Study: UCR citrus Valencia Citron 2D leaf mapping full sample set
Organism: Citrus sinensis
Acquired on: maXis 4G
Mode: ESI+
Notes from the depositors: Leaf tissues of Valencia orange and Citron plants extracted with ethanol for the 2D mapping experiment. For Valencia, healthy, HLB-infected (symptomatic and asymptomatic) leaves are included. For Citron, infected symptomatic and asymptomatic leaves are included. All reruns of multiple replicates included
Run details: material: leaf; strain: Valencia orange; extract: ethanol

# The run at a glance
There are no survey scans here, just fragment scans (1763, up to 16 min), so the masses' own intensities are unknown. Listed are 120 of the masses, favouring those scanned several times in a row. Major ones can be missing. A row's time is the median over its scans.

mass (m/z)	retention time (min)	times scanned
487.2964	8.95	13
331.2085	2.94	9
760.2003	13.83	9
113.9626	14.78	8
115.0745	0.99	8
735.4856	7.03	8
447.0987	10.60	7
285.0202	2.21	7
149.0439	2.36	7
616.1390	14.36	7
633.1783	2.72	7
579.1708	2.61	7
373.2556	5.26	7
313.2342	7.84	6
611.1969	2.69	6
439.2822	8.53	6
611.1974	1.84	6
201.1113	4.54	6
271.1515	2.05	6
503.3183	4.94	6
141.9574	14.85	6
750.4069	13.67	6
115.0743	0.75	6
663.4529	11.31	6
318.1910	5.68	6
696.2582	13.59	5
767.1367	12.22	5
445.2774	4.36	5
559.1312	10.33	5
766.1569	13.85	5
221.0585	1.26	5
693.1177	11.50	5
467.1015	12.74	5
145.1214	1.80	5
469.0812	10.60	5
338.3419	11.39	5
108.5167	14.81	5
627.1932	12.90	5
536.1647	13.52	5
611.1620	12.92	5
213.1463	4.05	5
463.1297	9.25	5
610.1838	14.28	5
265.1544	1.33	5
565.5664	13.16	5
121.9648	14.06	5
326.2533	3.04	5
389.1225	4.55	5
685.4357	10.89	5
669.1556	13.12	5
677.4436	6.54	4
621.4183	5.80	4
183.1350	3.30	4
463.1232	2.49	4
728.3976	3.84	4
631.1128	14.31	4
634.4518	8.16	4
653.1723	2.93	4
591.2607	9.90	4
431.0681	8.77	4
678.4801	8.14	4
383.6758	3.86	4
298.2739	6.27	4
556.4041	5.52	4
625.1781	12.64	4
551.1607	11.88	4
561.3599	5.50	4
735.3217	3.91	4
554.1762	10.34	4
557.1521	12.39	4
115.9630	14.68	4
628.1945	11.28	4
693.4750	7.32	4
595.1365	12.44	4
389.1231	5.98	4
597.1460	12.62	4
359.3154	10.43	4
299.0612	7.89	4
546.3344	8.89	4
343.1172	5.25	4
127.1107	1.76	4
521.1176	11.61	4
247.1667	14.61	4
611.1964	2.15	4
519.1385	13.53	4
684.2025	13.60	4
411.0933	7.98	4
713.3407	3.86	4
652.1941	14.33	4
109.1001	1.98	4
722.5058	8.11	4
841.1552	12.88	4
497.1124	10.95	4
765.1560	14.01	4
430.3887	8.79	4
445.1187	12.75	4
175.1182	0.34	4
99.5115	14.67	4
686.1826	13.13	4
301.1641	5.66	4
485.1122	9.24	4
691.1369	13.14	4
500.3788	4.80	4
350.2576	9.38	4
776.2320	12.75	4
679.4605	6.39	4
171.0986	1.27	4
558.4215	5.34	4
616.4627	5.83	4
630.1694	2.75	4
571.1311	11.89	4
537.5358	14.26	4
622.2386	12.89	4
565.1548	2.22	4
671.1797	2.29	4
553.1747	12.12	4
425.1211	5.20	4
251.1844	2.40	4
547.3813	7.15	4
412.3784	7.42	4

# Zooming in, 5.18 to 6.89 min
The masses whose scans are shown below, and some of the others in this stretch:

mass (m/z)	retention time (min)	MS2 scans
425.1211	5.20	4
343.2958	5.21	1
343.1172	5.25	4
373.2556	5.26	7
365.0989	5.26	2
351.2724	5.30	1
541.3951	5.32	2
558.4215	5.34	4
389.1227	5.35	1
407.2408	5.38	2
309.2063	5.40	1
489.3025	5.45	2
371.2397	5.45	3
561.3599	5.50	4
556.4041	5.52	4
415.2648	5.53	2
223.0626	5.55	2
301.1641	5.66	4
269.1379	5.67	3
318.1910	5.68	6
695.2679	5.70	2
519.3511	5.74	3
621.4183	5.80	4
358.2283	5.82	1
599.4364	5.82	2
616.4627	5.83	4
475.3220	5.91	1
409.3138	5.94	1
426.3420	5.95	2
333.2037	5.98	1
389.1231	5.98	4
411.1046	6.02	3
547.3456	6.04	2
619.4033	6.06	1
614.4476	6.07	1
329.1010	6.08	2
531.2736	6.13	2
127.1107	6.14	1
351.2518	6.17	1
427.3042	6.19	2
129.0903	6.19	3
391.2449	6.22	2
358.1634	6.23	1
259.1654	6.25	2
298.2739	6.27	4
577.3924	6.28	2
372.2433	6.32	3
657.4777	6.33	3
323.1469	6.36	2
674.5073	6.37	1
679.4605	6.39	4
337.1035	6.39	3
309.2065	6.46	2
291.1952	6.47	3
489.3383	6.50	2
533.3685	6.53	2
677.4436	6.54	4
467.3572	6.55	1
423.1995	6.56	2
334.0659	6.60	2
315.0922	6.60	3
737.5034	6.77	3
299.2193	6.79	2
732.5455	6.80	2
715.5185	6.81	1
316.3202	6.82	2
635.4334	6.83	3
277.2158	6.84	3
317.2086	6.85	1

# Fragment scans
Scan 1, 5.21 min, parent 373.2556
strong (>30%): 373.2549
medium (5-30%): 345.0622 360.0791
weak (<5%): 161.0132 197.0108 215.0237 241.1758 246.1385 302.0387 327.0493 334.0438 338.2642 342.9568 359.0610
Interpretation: Best ion formula, uncertain: C18H38NaO6+. This ion alone may not settle the call.

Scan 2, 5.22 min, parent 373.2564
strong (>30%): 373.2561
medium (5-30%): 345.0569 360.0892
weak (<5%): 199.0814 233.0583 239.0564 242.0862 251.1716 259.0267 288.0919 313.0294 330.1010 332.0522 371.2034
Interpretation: Best ion formula, uncertain: C18H38NaO6+. This ion alone may not settle the call.

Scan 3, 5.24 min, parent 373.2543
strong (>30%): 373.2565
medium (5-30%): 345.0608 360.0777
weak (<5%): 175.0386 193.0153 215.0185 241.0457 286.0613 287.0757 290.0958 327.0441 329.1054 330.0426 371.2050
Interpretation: Best ion formula, uncertain: C18H38NaO6+. This ion alone may not settle the call.

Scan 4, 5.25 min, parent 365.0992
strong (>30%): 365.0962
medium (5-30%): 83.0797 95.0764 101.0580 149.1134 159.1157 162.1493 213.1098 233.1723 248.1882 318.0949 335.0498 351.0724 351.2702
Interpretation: Best ion formula, uncertain: C19H18NaO6+. This scan alone may not settle the call.

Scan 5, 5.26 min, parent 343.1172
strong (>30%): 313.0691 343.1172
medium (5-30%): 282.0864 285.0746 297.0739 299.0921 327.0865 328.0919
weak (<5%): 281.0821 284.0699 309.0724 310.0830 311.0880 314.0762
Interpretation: Scutellarein tetramethyl ether, C19H18O6, [M+H]+, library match (level 2). SMILES COc1ccc(-c2cc(=O)c3c(OC)c(OC)c(OC)cc3o2)cc1. Belongs to Flavonoids.
Assigned peaks:
343.1172 = C19H19O6+ (precursor)
327.0865 = C18H15O6+ (CH4 lost)
313.0691 = C17H13O6+ (C2H6 lost)
311.0880 = C18H15O5+ (CH4O lost)
309.0724 = C18H13O5+
299.0921 = C17H15O5+ (C2H4O lost)
297.0739 = C17H13O5+ (C2H6O lost)
285.0746 = C16H13O5+ (C3H6O lost)
281.0821 = C17H13O4+ (C2H6O2 lost)

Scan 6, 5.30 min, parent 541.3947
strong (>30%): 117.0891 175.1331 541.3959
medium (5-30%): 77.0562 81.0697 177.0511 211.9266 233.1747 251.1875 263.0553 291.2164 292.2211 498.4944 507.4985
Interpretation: Ion formula C27H57O10+; adduct and structure open. Some main peaks are unassigned, so the spectrum may be mixed.

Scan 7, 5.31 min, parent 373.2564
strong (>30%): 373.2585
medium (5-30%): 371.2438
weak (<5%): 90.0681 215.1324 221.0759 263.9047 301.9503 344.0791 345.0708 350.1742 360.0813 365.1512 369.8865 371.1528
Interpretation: Best ion formula, uncertain: C18H38NaO6+. This ion alone may not settle the call.

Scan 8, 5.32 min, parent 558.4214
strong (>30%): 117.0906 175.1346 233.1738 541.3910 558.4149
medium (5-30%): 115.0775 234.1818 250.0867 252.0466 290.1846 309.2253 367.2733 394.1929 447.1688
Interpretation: Best ion formula, uncertain: C27H60NO10+. This ion alone may not settle the call. (p = 0.89).
Assigned peaks:
558.4149 = C27H60NO10+ (precursor)
541.3910 = C27H57O10+ (NH3 lost)
309.2253 = C15H33O6+
233.1738 = C12H25O4+
117.0906 = C6H13O2+

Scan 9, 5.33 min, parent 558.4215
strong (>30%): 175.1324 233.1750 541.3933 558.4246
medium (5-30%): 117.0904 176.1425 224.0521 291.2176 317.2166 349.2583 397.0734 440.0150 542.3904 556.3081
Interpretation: Best ion formula, uncertain: C27H60NO10+. This ion alone may not settle the call. (p = 0.89).
Assigned peaks:
558.4246 = C27H60NO10+ (precursor)
542.3904 = C26H56NO10+ (CH4 lost)
541.3933 = C27H57O10+ (NH3 lost)
291.2176 = C15H31O5+
233.1750 = C12H25O4+
176.1425 = C12H18N+
175.1324 = C9H19O3+
117.0904 = C6H13O2+

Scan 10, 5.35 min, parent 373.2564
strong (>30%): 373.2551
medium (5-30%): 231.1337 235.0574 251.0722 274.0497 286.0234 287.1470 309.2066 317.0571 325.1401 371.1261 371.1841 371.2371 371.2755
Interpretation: Best ion formula, uncertain: C18H38NaO6+. This ion alone may not settle the call.

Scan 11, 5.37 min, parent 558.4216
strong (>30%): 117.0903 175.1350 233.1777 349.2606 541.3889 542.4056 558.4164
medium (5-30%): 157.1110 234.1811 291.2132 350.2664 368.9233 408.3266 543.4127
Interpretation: Ion formula C27H60NO10+; adduct and structure open. This ion alone may not settle the call.

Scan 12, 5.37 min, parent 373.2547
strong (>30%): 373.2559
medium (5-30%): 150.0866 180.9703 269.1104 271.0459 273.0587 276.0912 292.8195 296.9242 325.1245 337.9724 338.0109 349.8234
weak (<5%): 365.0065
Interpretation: Best ion formula, uncertain: C18H38NaO6+. This ion alone may not settle the call.

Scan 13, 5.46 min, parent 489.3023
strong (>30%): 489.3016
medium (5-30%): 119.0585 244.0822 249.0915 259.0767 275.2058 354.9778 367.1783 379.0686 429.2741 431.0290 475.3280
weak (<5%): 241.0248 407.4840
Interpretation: Best ion formula, uncertain: C23H46NaO9+. This ion alone may not settle the call.

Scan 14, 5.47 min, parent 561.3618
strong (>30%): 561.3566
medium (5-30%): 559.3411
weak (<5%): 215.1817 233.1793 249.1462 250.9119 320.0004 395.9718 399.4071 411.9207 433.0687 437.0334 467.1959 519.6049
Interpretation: Best ion formula, uncertain: C27H54NaO10+. This ion alone may not settle the call.

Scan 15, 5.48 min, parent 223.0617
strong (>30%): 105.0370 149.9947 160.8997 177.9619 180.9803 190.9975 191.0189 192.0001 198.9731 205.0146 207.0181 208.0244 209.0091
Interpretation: Likely metal adduct ion. This scan alone may not settle the call. (p = 0.66)

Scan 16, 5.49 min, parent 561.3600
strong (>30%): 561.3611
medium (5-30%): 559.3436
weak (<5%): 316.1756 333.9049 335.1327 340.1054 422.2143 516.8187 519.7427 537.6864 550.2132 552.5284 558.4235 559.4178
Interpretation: Best ion formula, uncertain: C27H54NaO10+. This ion alone may not settle the call.

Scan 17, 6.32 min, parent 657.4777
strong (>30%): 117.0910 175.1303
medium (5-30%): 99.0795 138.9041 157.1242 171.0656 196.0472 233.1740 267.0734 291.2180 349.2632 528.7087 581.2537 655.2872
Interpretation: Likely PPG (11), CC(O)COC(C)COC(C)COC(C)COC(C)COC(C)COC(C)COC(C)COC(C)COC(C)COC(C)CO (C33H68O12, [M+H]+). Some main peaks are unassigned, so the spectrum may be mixed.

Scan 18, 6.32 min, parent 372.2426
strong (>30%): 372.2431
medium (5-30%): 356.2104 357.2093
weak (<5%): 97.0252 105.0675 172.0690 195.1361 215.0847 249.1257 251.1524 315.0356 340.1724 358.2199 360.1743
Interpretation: Ion formula C25H30N3+; adduct and structure open. This scan alone may not settle the call. (p = 0.97).
Assigned peaks:
372.2431 = C25H30N3+ (precursor)
356.2104 = C24H26N3+ (CH4 lost)
251.1524 = C17H19N2+
215.0847 = C17H11+

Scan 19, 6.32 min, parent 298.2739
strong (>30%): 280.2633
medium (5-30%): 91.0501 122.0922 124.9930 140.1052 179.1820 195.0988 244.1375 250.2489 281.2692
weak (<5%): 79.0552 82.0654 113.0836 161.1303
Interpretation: C18H36NO2+; most likely C18H35NO2 as [M+H]+. No structure assigned. This scan alone may not settle the call. (p = 0.76).
Assigned peaks:
280.2633 = C18H34NO+ (H2O lost)
140.1052 = C8H14NO+
82.0654 = C5H8N+
79.0552 = C6H7+

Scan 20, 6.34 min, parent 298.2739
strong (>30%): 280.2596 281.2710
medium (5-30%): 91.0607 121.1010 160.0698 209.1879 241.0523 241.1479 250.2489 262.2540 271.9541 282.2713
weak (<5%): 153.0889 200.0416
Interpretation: Ion formula C18H36NO2+; adduct and structure open. This scan alone may not settle the call.

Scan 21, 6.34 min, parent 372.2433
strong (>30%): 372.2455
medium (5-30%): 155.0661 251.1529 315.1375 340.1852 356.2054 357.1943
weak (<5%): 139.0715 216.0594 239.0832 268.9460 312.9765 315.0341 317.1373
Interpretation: Best ion formula, uncertain: C25H30N3+.

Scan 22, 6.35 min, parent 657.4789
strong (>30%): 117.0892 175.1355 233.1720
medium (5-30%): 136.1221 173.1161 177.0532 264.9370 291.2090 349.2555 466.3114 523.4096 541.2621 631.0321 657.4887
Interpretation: Best ion formula, uncertain: C33H69O12+. Some main peaks are unassigned, so the spectrum may be mixed.

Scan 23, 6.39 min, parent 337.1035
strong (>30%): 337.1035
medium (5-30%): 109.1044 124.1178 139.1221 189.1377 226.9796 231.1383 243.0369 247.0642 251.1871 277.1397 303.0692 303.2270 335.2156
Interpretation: Best ion formula, uncertain: C18H18NaO5+. This spectrum alone may not be enough to confirm it.

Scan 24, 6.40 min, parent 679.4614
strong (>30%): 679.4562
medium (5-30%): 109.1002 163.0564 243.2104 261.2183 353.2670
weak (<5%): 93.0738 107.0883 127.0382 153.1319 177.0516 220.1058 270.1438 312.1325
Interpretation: Appears at about the same time as scan 17, and the two masses fit one molecule, C33H68O12, as [M+H]+ there and [M+Na]+ here. Tentatively PPG (11), CC(O)COC(C)COC(C)COC(C)COC(C)COC(C)COC(C)COC(C)COC(C)COC(C)COC(C)CO (C33H68O12, [M+Na]+). This ion alone may not settle the call. (p = 0.70).
Assigned peaks:
679.4562 = C33H68NaO12+ (precursor)
243.2104 = C18H27+
127.0382 = C6H7O3+
109.1002 = C8H13+

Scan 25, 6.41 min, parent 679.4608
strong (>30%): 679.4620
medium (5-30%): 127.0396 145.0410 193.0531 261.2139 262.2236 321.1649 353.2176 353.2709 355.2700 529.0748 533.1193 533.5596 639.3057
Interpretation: Appears at about the same time as scan 17, and together they fit one molecule, C33H68O12, as [M+H]+ there and [M+Na]+ here. That would make the ion C33H68NaO12+.

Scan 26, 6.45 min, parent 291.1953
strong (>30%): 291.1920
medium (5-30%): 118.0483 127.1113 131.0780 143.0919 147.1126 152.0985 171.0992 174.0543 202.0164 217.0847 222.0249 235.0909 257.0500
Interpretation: Best ion formula, uncertain: C18H27O3+.

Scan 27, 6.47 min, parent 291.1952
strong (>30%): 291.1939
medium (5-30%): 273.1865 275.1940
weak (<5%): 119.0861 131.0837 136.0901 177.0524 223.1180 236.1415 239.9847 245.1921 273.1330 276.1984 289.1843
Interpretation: Ion formula C18H27O3+; adduct and structure open.

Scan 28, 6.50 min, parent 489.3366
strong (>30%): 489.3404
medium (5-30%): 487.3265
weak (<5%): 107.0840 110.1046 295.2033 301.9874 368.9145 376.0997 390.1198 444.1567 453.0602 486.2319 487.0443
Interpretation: Best ion formula, uncertain: C24H50NaO8+. This ion alone may not settle the call.

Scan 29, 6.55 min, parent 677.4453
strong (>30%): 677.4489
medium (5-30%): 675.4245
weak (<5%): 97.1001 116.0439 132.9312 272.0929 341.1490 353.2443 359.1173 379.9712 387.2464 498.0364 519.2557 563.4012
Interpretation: Small ions: 97.1001 C7H13+. No confident formula. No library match.

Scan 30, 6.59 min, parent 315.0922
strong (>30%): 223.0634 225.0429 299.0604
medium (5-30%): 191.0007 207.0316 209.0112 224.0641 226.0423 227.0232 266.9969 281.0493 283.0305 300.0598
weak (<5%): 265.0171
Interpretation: Likely siloxane background ion. (p = 0.95)

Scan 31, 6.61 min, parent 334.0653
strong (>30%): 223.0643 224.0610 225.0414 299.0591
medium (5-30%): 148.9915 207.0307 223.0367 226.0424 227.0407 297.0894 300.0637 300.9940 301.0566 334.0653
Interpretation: Likely siloxane background ion. This scan alone may not settle the call. (p = 0.93)

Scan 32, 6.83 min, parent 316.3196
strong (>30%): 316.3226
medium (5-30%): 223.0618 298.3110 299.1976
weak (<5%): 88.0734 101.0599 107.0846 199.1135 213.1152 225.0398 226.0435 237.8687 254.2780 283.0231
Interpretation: Best ion formula, uncertain: C19H42NO2+. This spectrum alone may not be enough to confirm it.

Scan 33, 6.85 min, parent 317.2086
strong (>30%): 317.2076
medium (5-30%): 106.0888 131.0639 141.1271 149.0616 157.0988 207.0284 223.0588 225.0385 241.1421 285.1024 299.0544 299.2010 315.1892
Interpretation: No confident formula. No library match.

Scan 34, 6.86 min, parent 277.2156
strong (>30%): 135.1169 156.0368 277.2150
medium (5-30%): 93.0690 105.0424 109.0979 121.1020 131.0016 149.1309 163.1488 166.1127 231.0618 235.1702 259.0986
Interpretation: Ion formula C18H29O2+; adduct and structure open.

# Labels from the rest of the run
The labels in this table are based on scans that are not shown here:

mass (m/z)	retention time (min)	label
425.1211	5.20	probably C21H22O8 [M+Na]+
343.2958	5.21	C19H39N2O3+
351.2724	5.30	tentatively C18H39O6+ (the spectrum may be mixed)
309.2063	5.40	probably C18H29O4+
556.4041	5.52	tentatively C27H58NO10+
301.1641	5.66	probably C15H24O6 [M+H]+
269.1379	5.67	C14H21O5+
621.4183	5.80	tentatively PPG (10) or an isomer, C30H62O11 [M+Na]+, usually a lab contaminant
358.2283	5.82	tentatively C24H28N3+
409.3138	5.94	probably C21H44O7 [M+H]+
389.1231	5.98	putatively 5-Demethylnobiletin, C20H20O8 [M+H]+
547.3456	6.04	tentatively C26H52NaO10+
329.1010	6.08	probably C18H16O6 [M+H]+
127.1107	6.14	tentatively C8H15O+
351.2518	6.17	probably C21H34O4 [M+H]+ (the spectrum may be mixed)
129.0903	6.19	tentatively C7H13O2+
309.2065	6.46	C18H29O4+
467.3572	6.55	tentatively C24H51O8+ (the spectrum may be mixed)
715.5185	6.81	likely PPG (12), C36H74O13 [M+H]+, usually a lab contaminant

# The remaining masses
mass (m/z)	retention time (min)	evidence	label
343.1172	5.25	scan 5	putatively Scutellarein tetramethyl ether, C19H18O6 [M+H]+
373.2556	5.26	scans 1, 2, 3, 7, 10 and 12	tentatively C18H38NaO6+
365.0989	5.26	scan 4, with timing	probably [M+Na]+ of the molecule that gives 343.1172 (putatively Scutellarein tetramethyl ether)
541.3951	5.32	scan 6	probably C27H57O10+ (the spectrum may be mixed)
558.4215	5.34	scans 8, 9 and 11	tentatively C27H60NO10+
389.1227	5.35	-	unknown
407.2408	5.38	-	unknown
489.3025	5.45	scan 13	tentatively C23H46NaO9+
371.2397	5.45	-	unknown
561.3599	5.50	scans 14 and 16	tentatively C27H54NaO10+
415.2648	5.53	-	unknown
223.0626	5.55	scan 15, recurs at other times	probably a metal adduct ion (perhaps background, or a peak's tail)
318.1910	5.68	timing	probably [M+NH4]+ of the molecule that gives 301.1641 (C15H24O6)
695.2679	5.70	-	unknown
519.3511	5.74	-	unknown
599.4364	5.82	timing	probably [M+H]+ of the molecule that gives 621.4183 (tentatively PPG (10) or an isomer), usually a lab contaminant
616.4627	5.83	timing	probably [M+NH4]+ of the molecule that gives 621.4183 (tentatively PPG (10) or an isomer), usually a lab contaminant
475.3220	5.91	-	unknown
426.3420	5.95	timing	probably [M+NH4]+ of the molecule that gives 409.3138 (C21H44O7)
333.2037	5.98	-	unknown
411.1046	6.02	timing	probably [M+Na]+ of the molecule that gives 389.1231 (putatively 5-Demethylnobiletin)
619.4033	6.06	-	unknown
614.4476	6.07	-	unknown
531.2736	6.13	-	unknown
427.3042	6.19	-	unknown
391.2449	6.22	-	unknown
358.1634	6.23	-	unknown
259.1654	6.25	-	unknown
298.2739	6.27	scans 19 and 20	probably C18H35NO2 [M+H]+
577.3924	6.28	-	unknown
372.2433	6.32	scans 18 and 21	probably C25H30N3+
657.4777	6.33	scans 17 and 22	likely PPG (11), C33H68O12 [M+H]+ (the spectrum may be mixed), usually a lab contaminant
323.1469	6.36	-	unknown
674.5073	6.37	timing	probably [M+NH4]+ of the molecule that gives 657.4777 (likely PPG (11)), usually a lab contaminant
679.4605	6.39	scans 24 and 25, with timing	probably [M+Na]+ of the molecule that gives 657.4777 (likely PPG (11)), usually a lab contaminant
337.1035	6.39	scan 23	tentatively C18H18NaO5+
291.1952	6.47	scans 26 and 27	tentatively C18H27O3+
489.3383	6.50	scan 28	tentatively C24H50NaO8+
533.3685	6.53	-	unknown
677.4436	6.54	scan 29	unknown
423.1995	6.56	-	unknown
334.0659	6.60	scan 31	probably a siloxane background ion
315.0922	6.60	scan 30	probably a siloxane background ion
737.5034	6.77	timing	probably [M+Na]+ of the molecule that gives 715.5185 (likely PPG (12)), usually a lab contaminant
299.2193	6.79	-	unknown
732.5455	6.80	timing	probably [M+NH4]+ of the molecule that gives 715.5185 (likely PPG (12)), usually a lab contaminant
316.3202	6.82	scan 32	tentatively C19H42NO2+
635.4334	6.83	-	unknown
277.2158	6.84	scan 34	probably C18H29O2+
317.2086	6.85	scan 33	unknown

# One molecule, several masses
- At 5.25 min, 2 masses probably come from one molecule, putatively Scutellarein tetramethyl ether (C19H18O6): 343.1172 [M+H]+ and 365.0989 [M+Na]+.
- At 5.66 min, 2 masses probably come from one molecule, C15H24O6: 301.1641 [M+H]+ and 318.1910 [M+NH4]+.
- At 5.80 min, 3 masses probably come from one molecule, tentatively PPG (10) or an isomer (C30H62O11), usually a lab contaminant: 621.4183 [M+Na]+, 599.4364 [M+H]+ and 616.4627 [M+NH4]+.
- At 5.94 min, 2 masses probably come from one molecule, C21H44O7: 409.3138 [M+H]+ and 426.3420 [M+NH4]+.
- At 5.98 min, 2 masses probably come from one molecule, putatively 5-Demethylnobiletin (C20H20O8): 389.1231 [M+H]+ and 411.1046 [M+Na]+.
- At 6.33 min, 3 masses probably come from one molecule, likely PPG (11) (C33H68O12), usually a lab contaminant: 657.4777 [M+H]+, 679.4605 [M+Na]+ and 674.5073 [M+NH4]+.
- At 6.81 min, 3 masses probably come from one molecule, likely PPG (12) (C36H74O13), usually a lab contaminant: 715.5185 [M+H]+, 737.5034 [M+Na]+ and 732.5455 [M+NH4]+.